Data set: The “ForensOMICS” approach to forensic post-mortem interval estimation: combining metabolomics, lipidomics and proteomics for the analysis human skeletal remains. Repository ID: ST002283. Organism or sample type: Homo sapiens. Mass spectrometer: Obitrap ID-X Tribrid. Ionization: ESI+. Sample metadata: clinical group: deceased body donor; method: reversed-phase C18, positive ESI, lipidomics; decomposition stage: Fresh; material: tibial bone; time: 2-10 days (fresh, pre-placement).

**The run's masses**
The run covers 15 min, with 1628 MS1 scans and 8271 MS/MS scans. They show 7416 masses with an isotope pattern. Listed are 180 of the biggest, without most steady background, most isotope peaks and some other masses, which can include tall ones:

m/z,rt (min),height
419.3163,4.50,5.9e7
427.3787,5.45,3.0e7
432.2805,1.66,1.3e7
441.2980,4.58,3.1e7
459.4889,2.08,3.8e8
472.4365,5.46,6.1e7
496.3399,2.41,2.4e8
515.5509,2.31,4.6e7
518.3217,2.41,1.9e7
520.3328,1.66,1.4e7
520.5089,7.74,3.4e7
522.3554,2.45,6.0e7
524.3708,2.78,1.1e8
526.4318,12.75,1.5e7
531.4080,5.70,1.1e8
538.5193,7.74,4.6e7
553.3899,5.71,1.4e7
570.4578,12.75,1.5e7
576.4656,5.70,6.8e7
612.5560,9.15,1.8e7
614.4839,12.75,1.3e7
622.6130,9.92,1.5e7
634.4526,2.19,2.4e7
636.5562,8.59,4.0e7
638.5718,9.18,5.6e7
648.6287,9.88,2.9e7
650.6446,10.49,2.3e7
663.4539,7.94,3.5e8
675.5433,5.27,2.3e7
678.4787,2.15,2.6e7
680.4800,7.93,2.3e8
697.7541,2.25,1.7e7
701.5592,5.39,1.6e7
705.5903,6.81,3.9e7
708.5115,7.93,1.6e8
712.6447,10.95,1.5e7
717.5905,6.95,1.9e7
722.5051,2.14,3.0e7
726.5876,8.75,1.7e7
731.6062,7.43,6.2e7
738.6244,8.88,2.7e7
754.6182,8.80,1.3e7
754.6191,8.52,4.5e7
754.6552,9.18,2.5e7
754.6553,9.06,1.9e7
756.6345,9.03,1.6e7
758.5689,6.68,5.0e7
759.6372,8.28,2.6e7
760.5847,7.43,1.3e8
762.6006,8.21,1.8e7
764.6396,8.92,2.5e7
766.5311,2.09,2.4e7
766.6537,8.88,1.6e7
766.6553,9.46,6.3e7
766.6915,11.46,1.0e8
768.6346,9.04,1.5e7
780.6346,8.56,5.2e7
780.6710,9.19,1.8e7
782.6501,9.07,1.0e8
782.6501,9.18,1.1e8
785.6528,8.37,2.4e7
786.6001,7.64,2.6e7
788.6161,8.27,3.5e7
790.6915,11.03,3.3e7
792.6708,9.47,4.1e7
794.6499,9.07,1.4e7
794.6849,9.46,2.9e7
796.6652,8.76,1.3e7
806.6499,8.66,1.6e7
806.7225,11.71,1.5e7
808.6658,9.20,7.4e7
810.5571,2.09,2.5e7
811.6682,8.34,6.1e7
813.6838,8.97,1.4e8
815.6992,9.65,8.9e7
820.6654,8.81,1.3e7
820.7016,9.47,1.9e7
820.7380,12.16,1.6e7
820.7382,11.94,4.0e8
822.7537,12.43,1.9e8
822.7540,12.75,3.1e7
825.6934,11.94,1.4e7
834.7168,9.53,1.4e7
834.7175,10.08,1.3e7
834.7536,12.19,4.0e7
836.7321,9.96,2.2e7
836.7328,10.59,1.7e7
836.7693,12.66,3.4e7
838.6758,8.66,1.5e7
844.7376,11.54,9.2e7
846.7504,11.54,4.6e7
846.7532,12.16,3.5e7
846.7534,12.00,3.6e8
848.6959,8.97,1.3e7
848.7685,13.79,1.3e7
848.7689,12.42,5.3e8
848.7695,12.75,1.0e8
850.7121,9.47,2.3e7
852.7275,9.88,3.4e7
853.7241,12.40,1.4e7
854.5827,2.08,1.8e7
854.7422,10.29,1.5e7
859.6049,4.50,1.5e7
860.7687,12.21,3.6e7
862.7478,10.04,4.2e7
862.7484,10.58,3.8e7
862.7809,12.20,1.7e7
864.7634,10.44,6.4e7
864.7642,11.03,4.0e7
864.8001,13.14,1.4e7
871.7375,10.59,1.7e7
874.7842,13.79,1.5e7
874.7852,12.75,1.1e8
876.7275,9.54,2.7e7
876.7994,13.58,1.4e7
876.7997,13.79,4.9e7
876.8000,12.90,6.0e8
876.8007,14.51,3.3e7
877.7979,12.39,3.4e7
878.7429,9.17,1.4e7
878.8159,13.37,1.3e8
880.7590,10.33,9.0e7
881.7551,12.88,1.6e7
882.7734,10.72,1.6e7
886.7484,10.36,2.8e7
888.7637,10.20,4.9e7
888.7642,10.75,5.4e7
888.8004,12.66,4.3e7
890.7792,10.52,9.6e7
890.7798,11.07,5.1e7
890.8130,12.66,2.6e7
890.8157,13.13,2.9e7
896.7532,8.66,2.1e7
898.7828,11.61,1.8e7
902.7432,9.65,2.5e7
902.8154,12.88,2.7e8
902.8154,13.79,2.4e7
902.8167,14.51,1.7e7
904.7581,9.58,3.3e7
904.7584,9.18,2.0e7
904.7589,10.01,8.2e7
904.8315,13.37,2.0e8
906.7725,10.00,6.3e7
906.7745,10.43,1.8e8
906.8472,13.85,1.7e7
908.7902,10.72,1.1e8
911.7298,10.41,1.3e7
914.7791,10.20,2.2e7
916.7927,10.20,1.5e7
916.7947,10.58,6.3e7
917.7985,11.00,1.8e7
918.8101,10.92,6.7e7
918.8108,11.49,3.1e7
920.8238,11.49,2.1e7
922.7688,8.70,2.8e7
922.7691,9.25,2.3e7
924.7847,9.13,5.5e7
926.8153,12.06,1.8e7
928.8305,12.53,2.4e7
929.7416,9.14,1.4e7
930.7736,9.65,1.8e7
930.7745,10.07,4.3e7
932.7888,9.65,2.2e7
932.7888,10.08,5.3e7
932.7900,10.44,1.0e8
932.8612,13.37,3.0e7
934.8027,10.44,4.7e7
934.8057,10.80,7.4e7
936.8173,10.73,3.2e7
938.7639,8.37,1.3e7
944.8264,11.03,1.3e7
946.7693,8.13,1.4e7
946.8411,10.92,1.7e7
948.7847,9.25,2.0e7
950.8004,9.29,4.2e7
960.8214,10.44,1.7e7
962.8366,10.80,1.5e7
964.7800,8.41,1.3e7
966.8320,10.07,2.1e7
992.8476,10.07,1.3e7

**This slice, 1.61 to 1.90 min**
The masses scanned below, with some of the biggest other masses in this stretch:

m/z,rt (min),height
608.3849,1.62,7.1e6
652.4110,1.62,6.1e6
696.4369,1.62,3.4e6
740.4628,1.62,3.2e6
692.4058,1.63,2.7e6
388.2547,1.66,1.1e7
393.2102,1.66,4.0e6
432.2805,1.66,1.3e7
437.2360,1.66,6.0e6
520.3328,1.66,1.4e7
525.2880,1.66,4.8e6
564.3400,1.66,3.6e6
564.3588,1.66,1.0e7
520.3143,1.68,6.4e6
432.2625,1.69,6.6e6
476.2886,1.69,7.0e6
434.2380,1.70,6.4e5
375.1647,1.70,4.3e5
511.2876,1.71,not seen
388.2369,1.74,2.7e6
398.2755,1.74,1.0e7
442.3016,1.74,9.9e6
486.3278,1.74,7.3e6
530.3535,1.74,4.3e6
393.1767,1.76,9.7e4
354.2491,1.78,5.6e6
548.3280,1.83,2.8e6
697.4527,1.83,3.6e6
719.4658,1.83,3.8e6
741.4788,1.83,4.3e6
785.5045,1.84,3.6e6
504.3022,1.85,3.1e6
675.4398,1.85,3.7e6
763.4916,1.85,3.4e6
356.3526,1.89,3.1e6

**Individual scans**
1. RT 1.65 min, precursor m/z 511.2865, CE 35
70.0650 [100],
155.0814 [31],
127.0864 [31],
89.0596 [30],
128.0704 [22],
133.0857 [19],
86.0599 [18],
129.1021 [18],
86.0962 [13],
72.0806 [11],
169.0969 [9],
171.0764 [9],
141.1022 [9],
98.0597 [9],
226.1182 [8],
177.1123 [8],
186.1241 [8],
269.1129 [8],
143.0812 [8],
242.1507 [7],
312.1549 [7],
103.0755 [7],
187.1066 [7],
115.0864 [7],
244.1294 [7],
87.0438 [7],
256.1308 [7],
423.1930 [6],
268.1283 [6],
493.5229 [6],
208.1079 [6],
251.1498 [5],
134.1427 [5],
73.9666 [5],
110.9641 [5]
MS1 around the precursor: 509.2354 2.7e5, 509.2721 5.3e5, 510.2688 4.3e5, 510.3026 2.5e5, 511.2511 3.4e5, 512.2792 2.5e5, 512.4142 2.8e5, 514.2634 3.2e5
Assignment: Fragments with one fitting formula: 171.0764 C7H11N2O3+, 169.0969 C8H13N2O2+, 155.0814 C7H11N2O2+, 143.0812 C6H11N2O2+, 141.1022 C7H13N2O+, 129.1021 C6H13N2O+, 128.0704 C6H10NO2+, 127.0864 C6H11N2O+, 115.0864 C5H11N2O+, 103.0755 C5H11O2+, 98.0597 C5H8NO+, 89.0596 C4H9O2+, 87.0438 C4H7O2+, 86.0962 C5H12N+, 86.0599 C4H8NO+, 72.0806 C4H10N+, 70.0650 C4H8N+. Possible markers: 89.0596 (polyethylene glycol unit), 70.0650 (proline immonium). Candidate ion formulas, none certain: C23H39N6O7+, score 0.18; C22H43N2O11+, score 0.11. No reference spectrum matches.

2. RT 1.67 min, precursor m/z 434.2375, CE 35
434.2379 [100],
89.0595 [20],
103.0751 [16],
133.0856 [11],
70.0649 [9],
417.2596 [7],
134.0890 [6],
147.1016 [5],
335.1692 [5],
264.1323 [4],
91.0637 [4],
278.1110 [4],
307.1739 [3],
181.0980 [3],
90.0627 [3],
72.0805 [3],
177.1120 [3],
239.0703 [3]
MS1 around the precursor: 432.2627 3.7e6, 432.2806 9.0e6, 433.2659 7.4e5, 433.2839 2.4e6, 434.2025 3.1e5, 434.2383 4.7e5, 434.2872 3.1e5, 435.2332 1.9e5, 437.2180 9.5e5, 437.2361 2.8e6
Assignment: Fragments with one fitting formula: 147.1016 C7H15O3+, 103.0751 C5H11O2+, 89.0595 C4H9O2+, 72.0805 C4H10N+, 70.0649 C4H8N+. Possible markers: 89.0595 (polyethylene glycol unit), 70.0649 (proline immonium). No formula scored well. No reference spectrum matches. The spectrum may be mixed.

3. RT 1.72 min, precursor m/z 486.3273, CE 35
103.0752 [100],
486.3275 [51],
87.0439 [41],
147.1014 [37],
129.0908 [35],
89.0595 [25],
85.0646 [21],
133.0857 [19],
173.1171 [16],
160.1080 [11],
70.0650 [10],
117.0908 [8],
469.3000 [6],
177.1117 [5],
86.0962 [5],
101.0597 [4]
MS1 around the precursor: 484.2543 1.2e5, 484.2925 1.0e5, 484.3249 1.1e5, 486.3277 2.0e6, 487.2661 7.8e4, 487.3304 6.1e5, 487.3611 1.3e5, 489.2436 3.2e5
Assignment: [M+NH4]+ of C22H44O10; best candidate, uncertain: C=CCOCCOCCOCCOCCOCCOCCOCCOCCOCCOC. (p = 0.60).
Assigned peaks:
  m/z 85.0646 C5H9O+
  m/z 87.0439 C4H7O2+
  m/z 89.0595 C4H9O2+
  m/z 101.0597 C5H9O2+
  m/z 103.0752 C5H11O2+
  m/z 117.0908 C6H13O2+
  m/z 129.0908 C7H13O2+
  m/z 147.1014 C7H15O3+
  m/z 173.1171 C9H17O3+
  m/z 469.3000 C22H45O10+ (loss of NH3)
  m/z 486.3275 C22H48NO10+ precursor
Chance of each structure for C22H44O10 [M+NH4]+:
  C=CCOCCOCCOCCOCCOCCOCCOCCOCCOCCOC (60%)
  not listed (40%)

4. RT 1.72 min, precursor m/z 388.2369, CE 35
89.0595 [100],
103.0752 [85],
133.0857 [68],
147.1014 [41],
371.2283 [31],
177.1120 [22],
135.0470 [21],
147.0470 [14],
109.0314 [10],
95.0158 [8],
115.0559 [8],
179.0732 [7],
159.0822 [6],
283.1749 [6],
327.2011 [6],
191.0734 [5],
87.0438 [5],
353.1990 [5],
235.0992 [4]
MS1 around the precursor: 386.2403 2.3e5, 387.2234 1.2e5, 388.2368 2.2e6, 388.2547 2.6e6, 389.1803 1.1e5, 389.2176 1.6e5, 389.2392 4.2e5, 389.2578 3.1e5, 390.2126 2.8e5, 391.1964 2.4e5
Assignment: Fragments with one fitting formula: 147.1014 C7H15O3+, 103.0752 C5H11O2+, 89.0595 C4H9O2+. Possible markers: 89.0595 (polyethylene glycol unit). No formula scored well. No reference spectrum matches. The spectrum may be mixed.

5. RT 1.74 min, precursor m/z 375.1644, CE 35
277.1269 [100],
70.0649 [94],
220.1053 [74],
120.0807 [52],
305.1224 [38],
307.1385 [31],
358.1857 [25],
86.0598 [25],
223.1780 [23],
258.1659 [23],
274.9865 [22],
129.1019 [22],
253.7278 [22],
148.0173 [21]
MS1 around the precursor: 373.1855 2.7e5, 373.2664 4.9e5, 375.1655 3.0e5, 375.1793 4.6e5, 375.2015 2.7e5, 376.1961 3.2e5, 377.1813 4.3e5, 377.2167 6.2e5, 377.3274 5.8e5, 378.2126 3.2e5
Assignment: Fragments with one fitting formula: 129.1019 C6H13N2O+, 120.0807 C8H10N+, 86.0598 C4H8NO+, 70.0649 C4H8N+. Possible markers: 120.0807 (phenylalanine immonium), 70.0649 (proline immonium). No formula scored well. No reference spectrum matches. The spectrum may be mixed.

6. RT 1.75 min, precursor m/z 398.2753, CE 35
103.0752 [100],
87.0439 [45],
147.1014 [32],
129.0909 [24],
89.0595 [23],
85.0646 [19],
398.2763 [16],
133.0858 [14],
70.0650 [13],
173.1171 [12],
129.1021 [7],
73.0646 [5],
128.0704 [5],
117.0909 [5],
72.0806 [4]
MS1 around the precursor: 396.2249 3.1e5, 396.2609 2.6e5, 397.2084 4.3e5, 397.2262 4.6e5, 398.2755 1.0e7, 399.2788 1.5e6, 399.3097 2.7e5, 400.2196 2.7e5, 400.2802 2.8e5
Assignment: [M+NH4]+ of C18H36O8; best candidate, uncertain: C=CCOCCOCCOCCOCCOCCOCCOCCOC. (p = 0.67).
Assigned peaks:
  m/z 73.0646 C4H9O+
  m/z 85.0646 C5H9O+
  m/z 87.0439 C4H7O2+
  m/z 89.0595 C4H9O2+
  m/z 103.0752 C5H11O2+
  m/z 117.0909 C6H13O2+
  m/z 129.0909 C7H13O2+
  m/z 147.1014 C7H15O3+
  m/z 173.1171 C9H17O3+
  m/z 398.2763 C18H40NO8+ precursor
Chance of each structure for C18H36O8 [M+NH4]+:
  C=CCOCCOCCOCCOCCOCCOCCOCCOC (67%)
  not listed (33%)

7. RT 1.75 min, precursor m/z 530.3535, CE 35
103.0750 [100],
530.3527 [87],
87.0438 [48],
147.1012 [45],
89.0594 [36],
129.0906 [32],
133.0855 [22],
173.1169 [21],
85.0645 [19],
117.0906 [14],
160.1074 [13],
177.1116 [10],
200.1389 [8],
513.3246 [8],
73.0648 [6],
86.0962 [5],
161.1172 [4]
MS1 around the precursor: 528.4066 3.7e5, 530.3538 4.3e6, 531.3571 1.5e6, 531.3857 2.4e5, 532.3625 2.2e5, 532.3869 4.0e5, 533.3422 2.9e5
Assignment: [M+NH4]+ of C24H48O11; best candidate, uncertain: C=CCOCCOCCOCCOCCOCCOCCOCCOCCOCCOCCOC. (p = 0.51).
Assigned peaks:
  m/z 73.0648 C4H9O+
  m/z 85.0645 C5H9O+
  m/z 87.0438 C4H7O2+
  m/z 89.0594 C4H9O2+
  m/z 103.0750 C5H11O2+
  m/z 117.0906 C6H13O2+
  m/z 129.0906 C7H13O2+
  m/z 147.1012 C7H15O3+
  m/z 161.1172 C8H17O3+
  m/z 173.1169 C9H17O3+
  m/z 513.3246 C24H49O11+ (loss of NH3)
  m/z 530.3527 C24H52NO11+ precursor
Chance of each structure for C24H48O11 [M+NH4]+:
  C=CCOCCOCCOCCOCCOCCOCCOCCOCCOCCOCCOC (51%)
  C=COCCCOCCOCCOCCOCCOCCOCCOCCOCCOCCOC (3%)
  not listed (46%)

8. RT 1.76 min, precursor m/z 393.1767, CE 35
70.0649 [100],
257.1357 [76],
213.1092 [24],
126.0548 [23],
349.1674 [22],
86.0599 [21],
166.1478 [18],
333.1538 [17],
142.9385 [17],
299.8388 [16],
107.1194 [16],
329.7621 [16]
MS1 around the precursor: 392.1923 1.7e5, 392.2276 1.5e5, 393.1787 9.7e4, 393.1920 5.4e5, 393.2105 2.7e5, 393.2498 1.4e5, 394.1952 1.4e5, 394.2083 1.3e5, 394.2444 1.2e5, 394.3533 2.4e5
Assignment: Tentative composition C18H25N4O6+. A better scan would help confirm this. (p = 0.81) The spectrum may be mixed.
Assigned peaks:
  m/z 70.0649 C4H8N+
  m/z 86.0599 C4H8NO+
  m/z 126.0548 C6H8NO2+
  m/z 257.1357 C11H19N3O4+•
  m/z 333.1538 C16H21N4O4+ (loss of C2H4O2)

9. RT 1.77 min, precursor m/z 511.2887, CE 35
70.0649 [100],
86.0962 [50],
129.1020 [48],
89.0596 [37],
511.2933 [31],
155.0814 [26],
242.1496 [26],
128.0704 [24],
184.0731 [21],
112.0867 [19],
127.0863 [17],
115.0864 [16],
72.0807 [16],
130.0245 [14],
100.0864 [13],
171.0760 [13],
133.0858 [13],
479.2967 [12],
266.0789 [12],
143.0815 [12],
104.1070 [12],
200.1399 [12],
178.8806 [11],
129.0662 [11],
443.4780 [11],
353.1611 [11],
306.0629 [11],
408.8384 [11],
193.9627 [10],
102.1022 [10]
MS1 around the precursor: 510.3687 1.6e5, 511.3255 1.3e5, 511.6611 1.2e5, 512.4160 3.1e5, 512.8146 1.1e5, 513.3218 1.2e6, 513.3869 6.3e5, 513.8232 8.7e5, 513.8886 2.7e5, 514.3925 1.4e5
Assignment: Fragments with one fitting formula: 171.0760 C7H11N2O3+, 155.0814 C7H11N2O2+, 143.0815 C6H11N2O2+, 129.1020 C6H13N2O+, 128.0704 C6H10NO2+, 127.0863 C6H11N2O+, 115.0864 C5H11N2O+, 112.0867 C5H10N3+, 104.1070 C5H14NO+, 102.1022 C4H12N3+, 100.0864 C4H10N3+, 89.0596 C4H9O2+, 86.0962 C5H12N+, 72.0807 C4H10N+, 70.0649 C4H8N+. Possible markers: 89.0596 (polyethylene glycol unit), 70.0649 (proline immonium). No formula scored well. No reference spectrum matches.

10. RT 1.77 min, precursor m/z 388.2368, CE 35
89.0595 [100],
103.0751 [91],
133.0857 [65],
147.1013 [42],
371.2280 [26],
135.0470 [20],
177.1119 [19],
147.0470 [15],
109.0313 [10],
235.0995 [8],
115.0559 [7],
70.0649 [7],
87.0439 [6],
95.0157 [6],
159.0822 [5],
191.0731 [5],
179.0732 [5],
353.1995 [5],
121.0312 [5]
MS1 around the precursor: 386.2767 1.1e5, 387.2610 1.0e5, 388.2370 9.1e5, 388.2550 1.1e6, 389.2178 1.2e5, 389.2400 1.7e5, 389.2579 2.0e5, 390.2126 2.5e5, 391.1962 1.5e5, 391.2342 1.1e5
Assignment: Fragments with one fitting formula: 147.1013 C7H15O3+, 103.0751 C5H11O2+, 89.0595 C4H9O2+, 87.0439 C4H7O2+, 70.0649 C4H8N+. Possible markers: 89.0595 (polyethylene glycol unit). No formula scored well. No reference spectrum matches. The spectrum may be mixed.

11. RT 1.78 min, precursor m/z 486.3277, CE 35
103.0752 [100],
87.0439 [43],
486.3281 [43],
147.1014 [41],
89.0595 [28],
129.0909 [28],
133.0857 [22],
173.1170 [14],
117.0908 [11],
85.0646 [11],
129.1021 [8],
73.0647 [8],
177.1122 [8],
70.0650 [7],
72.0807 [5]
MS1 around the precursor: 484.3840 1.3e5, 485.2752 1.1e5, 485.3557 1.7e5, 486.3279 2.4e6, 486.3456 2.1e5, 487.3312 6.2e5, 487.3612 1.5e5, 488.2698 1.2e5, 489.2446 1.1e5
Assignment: [M+NH4]+ of C22H44O10; best candidate, uncertain: C=CCOCCOCCOCCOCCOCCOCCOCCOCCOCCOC. (p = 0.60).
Assigned peaks:
  m/z 73.0647 C4H9O+
  m/z 85.0646 C5H9O+
  m/z 87.0439 C4H7O2+
  m/z 89.0595 C4H9O2+
  m/z 103.0752 C5H11O2+
  m/z 117.0908 C6H13O2+
  m/z 129.0909 C7H13O2+
  m/z 147.1014 C7H15O3+
  m/z 173.1170 C9H17O3+
  m/z 486.3281 C22H48NO10+ precursor
Chance of each structure for C22H44O10 [M+NH4]+:
  C=CCOCCOCCOCCOCCOCCOCCOCCOCCOCCOC (60%)
  not listed (40%)

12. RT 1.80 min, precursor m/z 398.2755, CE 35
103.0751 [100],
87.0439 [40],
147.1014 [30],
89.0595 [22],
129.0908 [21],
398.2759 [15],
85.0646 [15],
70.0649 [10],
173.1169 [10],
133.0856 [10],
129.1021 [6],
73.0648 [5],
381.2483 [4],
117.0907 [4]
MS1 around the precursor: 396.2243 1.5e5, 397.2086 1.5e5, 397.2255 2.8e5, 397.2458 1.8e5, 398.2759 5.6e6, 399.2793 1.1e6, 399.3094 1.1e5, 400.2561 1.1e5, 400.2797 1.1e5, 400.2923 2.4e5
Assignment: [M+NH4]+ of C18H36O8; best candidate, uncertain: C=CCOCCOCCOCCOCCOCCOCCOCCOC. (p = 0.67).
Assigned peaks:
  m/z 73.0648 C4H9O+
  m/z 85.0646 C5H9O+
  m/z 87.0439 C4H7O2+
  m/z 89.0595 C4H9O2+
  m/z 103.0751 C5H11O2+
  m/z 117.0907 C6H13O2+
  m/z 129.0908 C7H13O2+
  m/z 147.1014 C7H15O3+
  m/z 173.1169 C9H17O3+
  m/z 381.2483 C18H37O8+ (loss of NH3)
  m/z 398.2759 C18H40NO8+ precursor
Chance of each structure for C18H36O8 [M+NH4]+:
  C=CCOCCOCCOCCOCCOCCOCCOCCOC (67%)
  not listed (33%)

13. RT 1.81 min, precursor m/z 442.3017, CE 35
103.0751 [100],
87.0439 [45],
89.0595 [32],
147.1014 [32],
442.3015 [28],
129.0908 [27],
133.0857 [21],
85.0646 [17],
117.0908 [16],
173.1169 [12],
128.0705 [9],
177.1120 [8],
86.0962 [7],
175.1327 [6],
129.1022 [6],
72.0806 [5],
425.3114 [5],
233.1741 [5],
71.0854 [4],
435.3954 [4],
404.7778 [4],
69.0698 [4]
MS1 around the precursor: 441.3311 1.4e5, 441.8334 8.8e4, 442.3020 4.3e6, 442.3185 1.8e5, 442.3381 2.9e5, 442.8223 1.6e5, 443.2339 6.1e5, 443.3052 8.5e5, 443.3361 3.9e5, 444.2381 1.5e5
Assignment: Ion C20H44NO9+, likely [M+NH4]+ of C20H40O9; structure open. (p = 0.89).
Assigned peaks:
  m/z 69.0698 C5H9+
  m/z 71.0854 C5H11+
  m/z 85.0646 C5H9O+
  m/z 87.0439 C4H7O2+
  m/z 89.0595 C4H9O2+
  m/z 103.0751 C5H11O2+
  m/z 117.0908 C6H13O2+
  m/z 129.0908 C7H13O2+
  m/z 147.1014 C7H15O3+
  m/z 173.1169 C9H17O3+
  m/z 175.1327 C9H19O3+
  m/z 233.1741 C12H25O4+
  m/z 442.3015 C20H44NO9+ precursor
Chance of each structure for C20H40O9 [M+NH4]+:
  C=CCOCCOCCOCCOCCOCCOCCOCCOCCOC (44%)
  COCCOCCOCCOCCOCCOCCOCCC(=O)OC(C)(C)C (4%)
  C=C(C)OCCOCCOCCOCCOCCOCCOCCOCCOC (in silico) (3%)
  not listed (49%)

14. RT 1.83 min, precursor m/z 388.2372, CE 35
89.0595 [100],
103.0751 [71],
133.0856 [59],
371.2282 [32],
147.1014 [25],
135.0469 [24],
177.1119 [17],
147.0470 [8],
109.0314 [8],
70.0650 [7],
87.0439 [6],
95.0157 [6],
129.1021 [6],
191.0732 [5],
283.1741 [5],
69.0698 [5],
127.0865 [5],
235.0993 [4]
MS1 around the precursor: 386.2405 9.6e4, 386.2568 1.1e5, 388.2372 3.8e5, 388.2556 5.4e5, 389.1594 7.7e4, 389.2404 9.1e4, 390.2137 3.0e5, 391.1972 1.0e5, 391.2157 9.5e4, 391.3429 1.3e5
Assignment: Fragments with one fitting formula: 147.1014 C7H15O3+, 129.1021 C6H13N2O+, 103.0751 C5H11O2+, 89.0595 C4H9O2+, 87.0439 C4H7O2+, 70.0650 C4H8N+. Possible markers: 89.0595 (polyethylene glycol unit). No formula scored well. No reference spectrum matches. The spectrum may be mixed.

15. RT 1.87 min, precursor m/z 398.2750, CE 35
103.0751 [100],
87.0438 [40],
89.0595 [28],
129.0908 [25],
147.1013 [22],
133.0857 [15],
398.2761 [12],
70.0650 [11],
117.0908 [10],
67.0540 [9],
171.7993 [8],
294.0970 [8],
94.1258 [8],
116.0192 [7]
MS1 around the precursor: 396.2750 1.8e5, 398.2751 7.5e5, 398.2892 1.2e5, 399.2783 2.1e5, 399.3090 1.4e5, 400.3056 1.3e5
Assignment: [M+NH4]+ of C18H36O8; best candidate, uncertain: C=CCOCCOCCOCCOCCOCCOCCOCCOC. (p = 0.65).
Assigned peaks:
  m/z 67.0540 C5H7+
  m/z 87.0438 C4H7O2+
  m/z 89.0595 C4H9O2+
  m/z 103.0751 C5H11O2+
  m/z 117.0908 C6H13O2+
  m/z 129.0908 C7H13O2+
  m/z 147.1013 C7H15O3+
  m/z 398.2761 C18H40NO8+ precursor
Chance of each structure for C18H36O8 [M+NH4]+:
  C=CCOCCOCCOCCOCCOCCOCCOCCOC (65%)
  not listed (35%)

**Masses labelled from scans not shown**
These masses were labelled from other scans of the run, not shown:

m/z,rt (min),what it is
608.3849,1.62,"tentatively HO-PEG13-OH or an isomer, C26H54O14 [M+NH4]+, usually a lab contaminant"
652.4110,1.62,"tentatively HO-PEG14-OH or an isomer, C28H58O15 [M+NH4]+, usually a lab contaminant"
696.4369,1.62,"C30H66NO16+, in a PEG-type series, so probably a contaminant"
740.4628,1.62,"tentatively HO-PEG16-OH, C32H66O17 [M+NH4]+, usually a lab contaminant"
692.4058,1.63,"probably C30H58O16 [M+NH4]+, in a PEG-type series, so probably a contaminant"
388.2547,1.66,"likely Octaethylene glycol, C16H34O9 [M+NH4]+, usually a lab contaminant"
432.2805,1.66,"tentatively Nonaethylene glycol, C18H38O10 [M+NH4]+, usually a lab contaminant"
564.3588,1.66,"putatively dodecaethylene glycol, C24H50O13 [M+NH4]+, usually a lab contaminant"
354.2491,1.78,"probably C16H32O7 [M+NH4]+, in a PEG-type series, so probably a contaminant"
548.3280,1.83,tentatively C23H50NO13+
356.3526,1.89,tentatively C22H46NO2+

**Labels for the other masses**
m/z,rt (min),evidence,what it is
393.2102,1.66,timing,"probably [M+Na]+ of the molecule that gives 388.2547 (likely Octaethylene glycol), usually a lab contaminant"
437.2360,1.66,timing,"probably [M+Na]+ of the molecule that gives 432.2805 (tentatively Nonaethylene glycol), usually a lab contaminant"
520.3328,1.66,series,"probably an ethoxylated polymer, one of a series with steps of C2H4O"
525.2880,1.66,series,"probably an ethoxylated polymer, one of a series with steps of C2H4O"
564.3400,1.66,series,"probably an ethoxylated polymer, one of a series with steps of C2H4O"
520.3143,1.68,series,"probably an ethoxylated polymer, one of a series with steps of C2H4O"
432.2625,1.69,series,"probably an ethoxylated polymer, one of a series with steps of C2H4O"
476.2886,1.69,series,"probably an ethoxylated polymer, one of a series with steps of C2H4O"
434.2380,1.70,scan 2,not assigned
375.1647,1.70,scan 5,not assigned
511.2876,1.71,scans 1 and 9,not assigned
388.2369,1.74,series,"probably an ethoxylated polymer, one of a series with steps of C2H4O"
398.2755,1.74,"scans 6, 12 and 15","tentatively C=CCOCCOCCOCCOCCOCCOCCOCCOC, C18H36O8 [M+NH4]+, usually a lab contaminant"
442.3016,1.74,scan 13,"probably C20H40O9 [M+NH4]+, in a PEG-type series, so probably a contaminant"
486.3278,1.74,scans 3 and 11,"tentatively C=CCOCCOCCOCCOCCOCCOCCOCCOCCOCCOC, C22H44O10 [M+NH4]+, usually a lab contaminant"
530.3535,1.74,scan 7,"tentatively C=CCOCCOCCOCCOCCOCCOCCOCCOCCOCCOCCOC, C24H48O11 [M+NH4]+, usually a lab contaminant"
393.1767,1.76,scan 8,tentatively C18H25N4O6+ (the spectrum may be mixed)
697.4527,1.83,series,"probably an ethoxylated polymer, one of a series with steps of C2H4O"
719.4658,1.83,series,"probably an ethoxylated polymer, one of a series with steps of C2H4O"
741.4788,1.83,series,"probably an ethoxylated polymer, one of a series with steps of C2H4O"
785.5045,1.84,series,"probably an ethoxylated polymer, one of a series with steps of C2H4O"
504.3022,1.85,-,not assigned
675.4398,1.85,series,"probably an ethoxylated polymer, one of a series with steps of C2H4O"
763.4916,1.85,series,"probably an ethoxylated polymer, one of a series with steps of C2H4O"

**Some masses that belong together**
- At 1.66 min, 2 masses probably come from one molecule, likely Octaethylene glycol (C16H34O9), usually a lab contaminant: 388.2547 [M+NH4]+ and 393.2102 [M+Na]+.
- At 1.66 min, 2 masses probably come from one molecule, tentatively Nonaethylene glycol (C18H38O10), usually a lab contaminant: 432.2805 [M+NH4]+ and 437.2360 [M+Na]+.